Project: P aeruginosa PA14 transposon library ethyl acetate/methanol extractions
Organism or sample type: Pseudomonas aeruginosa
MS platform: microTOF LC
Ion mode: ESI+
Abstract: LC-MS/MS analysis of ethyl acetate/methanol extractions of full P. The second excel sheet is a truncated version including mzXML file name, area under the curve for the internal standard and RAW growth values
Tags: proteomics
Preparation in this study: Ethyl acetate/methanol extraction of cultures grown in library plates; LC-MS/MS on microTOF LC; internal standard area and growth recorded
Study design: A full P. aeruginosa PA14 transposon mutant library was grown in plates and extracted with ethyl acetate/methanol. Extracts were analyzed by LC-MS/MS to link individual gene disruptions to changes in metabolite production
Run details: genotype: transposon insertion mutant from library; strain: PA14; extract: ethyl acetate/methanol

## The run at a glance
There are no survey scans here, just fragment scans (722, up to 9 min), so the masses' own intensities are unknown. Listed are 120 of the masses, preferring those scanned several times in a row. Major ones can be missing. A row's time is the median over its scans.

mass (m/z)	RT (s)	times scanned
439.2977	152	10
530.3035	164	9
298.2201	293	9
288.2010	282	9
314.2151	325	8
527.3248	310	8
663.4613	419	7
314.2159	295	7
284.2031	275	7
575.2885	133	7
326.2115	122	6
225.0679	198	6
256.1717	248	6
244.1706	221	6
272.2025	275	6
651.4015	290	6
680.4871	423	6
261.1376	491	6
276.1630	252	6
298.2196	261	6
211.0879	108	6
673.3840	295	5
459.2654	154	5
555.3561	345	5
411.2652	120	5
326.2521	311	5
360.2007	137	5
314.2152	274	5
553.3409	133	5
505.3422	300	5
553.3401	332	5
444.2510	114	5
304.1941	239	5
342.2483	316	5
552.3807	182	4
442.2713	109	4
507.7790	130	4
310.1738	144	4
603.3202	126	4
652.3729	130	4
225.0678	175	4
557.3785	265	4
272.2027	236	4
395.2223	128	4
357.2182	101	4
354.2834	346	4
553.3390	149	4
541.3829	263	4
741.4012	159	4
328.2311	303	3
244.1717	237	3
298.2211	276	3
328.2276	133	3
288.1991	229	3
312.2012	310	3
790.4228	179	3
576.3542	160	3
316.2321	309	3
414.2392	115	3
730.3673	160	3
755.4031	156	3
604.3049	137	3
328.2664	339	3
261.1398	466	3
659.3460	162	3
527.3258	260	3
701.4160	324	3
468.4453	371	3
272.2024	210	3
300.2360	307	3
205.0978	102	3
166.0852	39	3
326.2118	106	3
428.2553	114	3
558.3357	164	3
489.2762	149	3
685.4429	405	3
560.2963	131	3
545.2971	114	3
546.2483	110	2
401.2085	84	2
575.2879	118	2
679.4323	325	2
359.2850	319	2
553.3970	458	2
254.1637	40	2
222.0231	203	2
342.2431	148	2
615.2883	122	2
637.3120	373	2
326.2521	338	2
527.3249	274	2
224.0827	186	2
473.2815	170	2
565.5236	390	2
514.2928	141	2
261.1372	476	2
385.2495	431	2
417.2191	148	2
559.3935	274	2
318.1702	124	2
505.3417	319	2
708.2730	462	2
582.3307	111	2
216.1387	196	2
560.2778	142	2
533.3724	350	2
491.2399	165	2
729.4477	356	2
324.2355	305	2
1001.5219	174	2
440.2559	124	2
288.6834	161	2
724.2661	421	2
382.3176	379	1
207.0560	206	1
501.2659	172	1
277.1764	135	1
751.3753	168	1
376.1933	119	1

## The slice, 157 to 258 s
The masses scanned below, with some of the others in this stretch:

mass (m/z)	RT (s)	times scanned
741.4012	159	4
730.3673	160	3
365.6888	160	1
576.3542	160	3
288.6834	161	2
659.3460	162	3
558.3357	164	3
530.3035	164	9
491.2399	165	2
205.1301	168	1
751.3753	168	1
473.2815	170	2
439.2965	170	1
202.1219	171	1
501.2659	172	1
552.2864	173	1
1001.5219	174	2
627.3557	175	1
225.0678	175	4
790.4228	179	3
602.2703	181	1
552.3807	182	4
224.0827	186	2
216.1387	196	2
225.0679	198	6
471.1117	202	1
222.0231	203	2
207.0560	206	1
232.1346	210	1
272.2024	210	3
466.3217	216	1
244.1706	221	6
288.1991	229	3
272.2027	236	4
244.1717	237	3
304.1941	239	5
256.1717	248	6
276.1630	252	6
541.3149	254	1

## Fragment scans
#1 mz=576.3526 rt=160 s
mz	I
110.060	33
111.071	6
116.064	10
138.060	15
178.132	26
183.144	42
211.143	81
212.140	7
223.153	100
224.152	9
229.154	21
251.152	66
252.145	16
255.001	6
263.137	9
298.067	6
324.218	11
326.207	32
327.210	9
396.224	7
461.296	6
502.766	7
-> Ion formula probably C28H46N7O6+.
Chance of each structure for C28H45N7O6 [M+H]+:
  0.10 CC(C)CC(N)C(=O)NC(Cc1cnc[nH]1)C(=O)N1CCCC1C(=O)NC(CC(C)C)C(=O)N1CCCC1C(=O)O (in silico)
  0.09 CC(C)CC(NC(=O)C1CCCN1C(=O)C(CC(C)C)NC(=O)C(N)Cc1cnc[nH]1)C(=O)N1CCCC1C(=O)O
  0.81 something else
Peaks:
  110.060 C6H8NO+
  178.132 C10H16N3+
  211.143 C11H19N2O2+
  212.140 C10H18N3O2+
  229.154 C11H21N2O3+

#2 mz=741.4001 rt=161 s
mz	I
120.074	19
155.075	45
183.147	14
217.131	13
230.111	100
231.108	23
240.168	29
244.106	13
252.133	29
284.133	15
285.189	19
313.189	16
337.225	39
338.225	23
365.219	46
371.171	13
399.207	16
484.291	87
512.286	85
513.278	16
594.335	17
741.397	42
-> Ion formula probably C36H53N8O9+. A better scan would help confirm this.
Chance of each structure for C36H52N8O9 [M+H]+:
  0.34 CCC(C)C(NC(=O)C1CCCN1C(=O)CNC(=O)C1CCCN1C(=O)C(N)Cc1ccccc1)C(=O)N1CCCC1C(=O)NC(CC(N)=O)C(=O)O
  0.66 something else
Peaks:
  252.133 C12H18N3O3+
  741.397 precursor

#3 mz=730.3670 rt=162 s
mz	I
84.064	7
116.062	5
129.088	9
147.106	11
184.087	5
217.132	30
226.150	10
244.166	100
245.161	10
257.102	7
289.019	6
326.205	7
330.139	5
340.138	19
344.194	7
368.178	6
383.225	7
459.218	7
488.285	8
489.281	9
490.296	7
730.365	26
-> Likely formula C35H51N7O8S ([M+H]+, ion C35H52N7O8S+). A better scan would help confirm this.
Chance of each structure for C35H51N7O8S [M+H]+:
  0.20 CSCCC(NC(=O)C1CCC(=O)N1)C(=O)N1CCCC1C(=O)NC(Cc1ccccc1)C(=O)N1CCCC1C(=O)NC(CCCCN)C(=O)O (in silico)
  0.80 something else
Peaks:
  226.150 C6H20N5O4+
  244.166 C11H22N3O3+
  245.161 C10H21N4O3+
  730.365 precursor

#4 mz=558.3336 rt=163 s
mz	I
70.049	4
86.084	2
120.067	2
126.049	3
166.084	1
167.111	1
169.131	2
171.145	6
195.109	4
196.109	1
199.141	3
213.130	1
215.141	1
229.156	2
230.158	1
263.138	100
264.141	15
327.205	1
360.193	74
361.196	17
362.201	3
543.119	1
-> [M+H]+ of C29H43N5O6; probably CC(C)C(N)C(=O)NC(C(=O)N1CCCC1C(=O)N1CCCC1C(=O)NC(Cc1ccccc1)C(=O)O)C(C)C or a near isomer. Likely class: Polypeptides.
Peaks:
  195.109 C5H15N4O4+
  360.193 C19H26N3O4+ (loss of C10H18N2O2)

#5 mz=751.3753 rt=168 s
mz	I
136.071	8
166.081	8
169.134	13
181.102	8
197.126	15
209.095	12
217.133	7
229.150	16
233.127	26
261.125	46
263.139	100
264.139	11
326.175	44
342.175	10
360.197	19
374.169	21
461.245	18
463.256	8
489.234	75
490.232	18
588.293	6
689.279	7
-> [M+H]+ of C38H50N6O10; probably CC(C)C(NC(=O)C1CCCN1C(=O)C(N)Cc1ccc(O)cc1)C(=O)NC(CCC(=O)O)C(=O)N1CCCC1C(=O)NC(Cc1ccccc1)C(=O)O or a near isomer. Likely class: Carboxylic acids and derivatives.
Peaks:
  136.071 C3H10N3O3+
  166.081 C4H12N3O4+
  169.134 C9H17N2O+
  181.102 C14H13+
  209.095 C15H13O+
  217.133 C13H17N2O+
  233.127 C13H17N2O2+
  263.139 C14H19N2O3+
  264.139 C18H18NO+
  326.175 C20H24NO3+

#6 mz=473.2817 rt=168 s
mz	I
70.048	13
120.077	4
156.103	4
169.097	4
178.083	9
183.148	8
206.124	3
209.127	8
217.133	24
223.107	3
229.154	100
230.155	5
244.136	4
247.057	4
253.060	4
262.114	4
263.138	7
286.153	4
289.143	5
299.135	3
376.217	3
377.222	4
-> Likely formula C25H36N4O5 ([M+H]+, ion C25H37N4O5+). A better scan would help confirm this.
Chance of each structure for C25H36N4O5 [M+H]+:
  0.14 CCC(C)C(NC(=O)C1CCCN1C(=O)C(Cc1ccccc1)NC(=O)C1CCCN1)C(=O)O (in silico)
  0.86 something else
Peaks:
  169.097 C8H13N2O2+
  178.083 C5H12N3O4+
  183.148 C10H19N2O+
  209.127 C11H17N2O2+
  217.133 C13H17N2O+
  229.154 C11H21N2O3+
  263.138 C14H19N2O3+
  289.143 C17H21O4+ (loss of C8H16N4O)

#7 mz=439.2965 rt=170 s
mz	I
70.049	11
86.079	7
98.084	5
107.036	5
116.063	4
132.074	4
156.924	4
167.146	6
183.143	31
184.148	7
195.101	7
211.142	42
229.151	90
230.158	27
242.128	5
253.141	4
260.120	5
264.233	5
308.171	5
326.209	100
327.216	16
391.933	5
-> Ion formula probably C22H39N4O5+. A better scan would help confirm this.

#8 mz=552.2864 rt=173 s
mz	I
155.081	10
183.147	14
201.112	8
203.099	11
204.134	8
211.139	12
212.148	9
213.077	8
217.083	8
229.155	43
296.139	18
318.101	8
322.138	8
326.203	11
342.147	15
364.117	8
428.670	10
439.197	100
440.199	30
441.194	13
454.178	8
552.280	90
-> Ion formula probably C27H39N5NaO6+. A better scan would help confirm this.
Peaks:
  203.099 C6H16N2NaO4+
  211.139 C6H19N4O4+
  212.148 C7H19N5NaO+
  364.117 C19H19NNaO5+ (loss of C8H20N4O)
  552.280 precursor

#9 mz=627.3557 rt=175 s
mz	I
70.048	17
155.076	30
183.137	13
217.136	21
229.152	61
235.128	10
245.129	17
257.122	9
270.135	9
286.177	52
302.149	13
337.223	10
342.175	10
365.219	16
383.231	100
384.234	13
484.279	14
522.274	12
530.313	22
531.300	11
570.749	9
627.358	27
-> Likely formula C32H46N6O7 ([M+H]+, ion C32H47N6O7+).
Chance of each structure for C32H46N6O7 [M+H]+:
  0.45 Isoleucine, L-prolyl-phenylalanyl-prolylglycyl-prolyl-, CCC(C)C(NC(=O)C1CCCN1C(=O)CNC(=O)C1CCCN1C(=O)C(Cc1ccccc1)NC(=O)C1CCCN1)C(=O)O
  0.55 something else
Peaks:
  229.152 C11H21N2O3+
  245.129 C14H17N2O2+
  522.274 C28H36N5O5+ (loss of C4H11NO2)
  531.300 C31H39N4O4+

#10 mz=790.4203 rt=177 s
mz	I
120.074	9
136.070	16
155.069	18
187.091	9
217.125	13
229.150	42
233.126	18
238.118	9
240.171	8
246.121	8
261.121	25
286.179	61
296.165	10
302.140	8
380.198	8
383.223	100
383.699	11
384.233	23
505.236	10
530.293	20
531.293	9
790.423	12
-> Tentatively CCC(C)C(NC(=O)C1CCCN1C(=O)CNC(=O)C1CCCN1C(=O)C(Cc1ccccc1)NC(=O)C1CCCN1C(=O)C(N)Cc1ccc(O)cc1)C(=O)O or a related isomer (C41H55N7O9, [M+H]+).
Peaks:
  238.118 C11H16N3O3+
  240.171 C12H22N3O2+

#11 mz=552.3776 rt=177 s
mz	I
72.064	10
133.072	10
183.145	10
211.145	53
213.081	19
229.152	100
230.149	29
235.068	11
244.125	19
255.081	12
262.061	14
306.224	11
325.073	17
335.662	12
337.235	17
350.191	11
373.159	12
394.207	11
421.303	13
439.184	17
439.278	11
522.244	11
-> Ion formula probably C28H50N5O6+. A better scan would help confirm this.
Peaks:
  211.145 C11H19N2O2+
  213.081 C4H13N4O6+
  229.152 C11H21N2O3+
  230.149 C10H20N3O3+
  235.068 C6H11N4O6+
  244.125 C5H18N5O6+
  255.081 C19H11O+
  262.061 C15H8N3O2+
  306.224 C15H32NO5+
  394.207 C18H28N5O5+ (loss of C10H22O)
  439.278 C23H39N2O6+ (loss of C5H11N3)

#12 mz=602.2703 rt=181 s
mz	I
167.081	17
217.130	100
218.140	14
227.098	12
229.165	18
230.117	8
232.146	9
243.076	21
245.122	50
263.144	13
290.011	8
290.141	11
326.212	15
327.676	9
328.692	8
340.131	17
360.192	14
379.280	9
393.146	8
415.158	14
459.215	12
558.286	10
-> Likely formula C29H39N5O7S ([M+H]+, ion C29H40N5O7S+). A better scan would help confirm this.
Chance of each structure for C29H39N5O7S [M+H]+:
  0.18 CSCCC(NC(=O)C1CCC(=O)N1)C(=O)N1CCCC1C(=O)NC(Cc1ccccc1)C(=O)N1CCCC1C(=O)O (in silico)
  0.82 something else
Peaks:
  167.081 C8H11N2O2+
  217.130 C8H17N4O3+
  230.117 C14H16NO2+
  558.286 C28H40N5O7+ (loss of CS)

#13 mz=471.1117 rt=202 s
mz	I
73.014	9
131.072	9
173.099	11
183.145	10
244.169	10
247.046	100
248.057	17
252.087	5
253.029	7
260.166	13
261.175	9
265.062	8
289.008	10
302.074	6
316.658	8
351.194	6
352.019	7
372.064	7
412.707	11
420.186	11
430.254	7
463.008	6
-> Ion formula C26H16N4NaO4+; adduct and structure open. A better scan would help confirm this.

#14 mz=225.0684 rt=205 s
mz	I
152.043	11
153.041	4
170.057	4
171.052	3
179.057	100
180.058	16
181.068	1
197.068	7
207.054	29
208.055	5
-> Ion formula probably C13H9N2O2+. A better scan would help confirm this. Much of the strong signal is not assigned to this ion.

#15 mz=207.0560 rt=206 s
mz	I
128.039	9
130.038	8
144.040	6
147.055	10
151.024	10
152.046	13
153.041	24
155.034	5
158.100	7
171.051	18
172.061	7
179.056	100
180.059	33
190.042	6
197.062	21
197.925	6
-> Ion formula C13H7N2O+; adduct and structure open. A better scan would help confirm this. Much of the strong signal is not assigned to this ion.

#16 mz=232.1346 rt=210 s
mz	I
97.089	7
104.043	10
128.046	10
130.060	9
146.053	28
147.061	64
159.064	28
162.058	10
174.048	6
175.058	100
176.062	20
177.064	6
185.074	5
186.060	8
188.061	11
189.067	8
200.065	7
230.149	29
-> Ion formula C14H18NO2+; adduct and structure open. A better scan would help confirm this. Much of the strong signal is not assigned to this ion.

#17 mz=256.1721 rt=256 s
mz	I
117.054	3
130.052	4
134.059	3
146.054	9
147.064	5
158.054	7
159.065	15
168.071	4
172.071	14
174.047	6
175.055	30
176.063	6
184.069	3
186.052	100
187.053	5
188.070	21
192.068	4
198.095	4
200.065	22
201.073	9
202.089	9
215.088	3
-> Ion formula probably C17H22NO+. A better scan would help confirm this. Much of the strong signal is not assigned to this ion.

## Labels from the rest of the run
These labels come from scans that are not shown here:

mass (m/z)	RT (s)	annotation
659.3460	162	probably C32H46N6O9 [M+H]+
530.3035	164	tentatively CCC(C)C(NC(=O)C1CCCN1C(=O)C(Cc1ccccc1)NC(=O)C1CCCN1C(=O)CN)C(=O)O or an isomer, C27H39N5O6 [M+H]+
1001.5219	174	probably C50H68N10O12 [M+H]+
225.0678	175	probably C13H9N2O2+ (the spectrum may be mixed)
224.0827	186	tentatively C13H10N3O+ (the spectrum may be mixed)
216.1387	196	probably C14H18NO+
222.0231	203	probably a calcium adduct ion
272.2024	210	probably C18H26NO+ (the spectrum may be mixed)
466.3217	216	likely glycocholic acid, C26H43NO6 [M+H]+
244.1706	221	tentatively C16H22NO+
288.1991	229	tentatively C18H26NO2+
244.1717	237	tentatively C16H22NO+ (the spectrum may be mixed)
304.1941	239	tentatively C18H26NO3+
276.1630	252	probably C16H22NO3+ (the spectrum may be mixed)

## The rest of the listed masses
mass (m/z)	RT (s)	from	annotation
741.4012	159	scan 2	tentatively C36H53N8O9+
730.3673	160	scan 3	probably C35H51N7O8S [M+H]+
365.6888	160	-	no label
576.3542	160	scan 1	tentatively C28H46N7O6+
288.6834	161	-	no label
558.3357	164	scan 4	likely CC(C)C(N)C(=O)NC(C(=O)N1CCCC1C(=O)N1CCCC1C(=O)NC(Cc1ccccc1)C(=O)O)C(C)C or an isomer, C29H43N5O6 [M+H]+
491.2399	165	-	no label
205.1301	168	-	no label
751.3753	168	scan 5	likely CC(C)C(NC(=O)C1CCCN1C(=O)C(N)Cc1ccc(O)cc1)C(=O)NC(CCC(=O)O)C(=O)N1CCCC1C(=O)NC(Cc1ccccc1)C(=O)O or an isomer, C38H50N6O10 [M+H]+
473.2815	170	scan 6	probably C25H36N4O5 [M+H]+
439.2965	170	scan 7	tentatively C22H39N4O5+
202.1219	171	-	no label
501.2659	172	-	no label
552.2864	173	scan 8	tentatively C27H39N5NaO6+
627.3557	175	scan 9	probably C32H46N6O7 [M+H]+
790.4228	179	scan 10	tentatively CCC(C)C(NC(=O)C1CCCN1C(=O)CNC(=O)C1CCCN1C(=O)C(Cc1ccccc1)NC(=O)C1CCCN1C(=O)C(N)Cc1ccc(O)cc1)C(=O)O or an isomer, C41H55N7O9 [M+H]+
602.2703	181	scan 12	probably C29H39N5O7S [M+H]+
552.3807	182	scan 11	tentatively C28H50N5O6+
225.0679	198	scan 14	tentatively C13H9N2O2+ (the spectrum may be mixed)
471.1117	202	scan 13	probably C26H16N4NaO4+
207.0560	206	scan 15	probably C13H7N2O+ (the spectrum may be mixed)
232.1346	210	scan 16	probably C14H18NO2+ (the spectrum may be mixed)
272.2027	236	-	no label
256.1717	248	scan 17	tentatively C17H22NO+ (the spectrum may be mixed)
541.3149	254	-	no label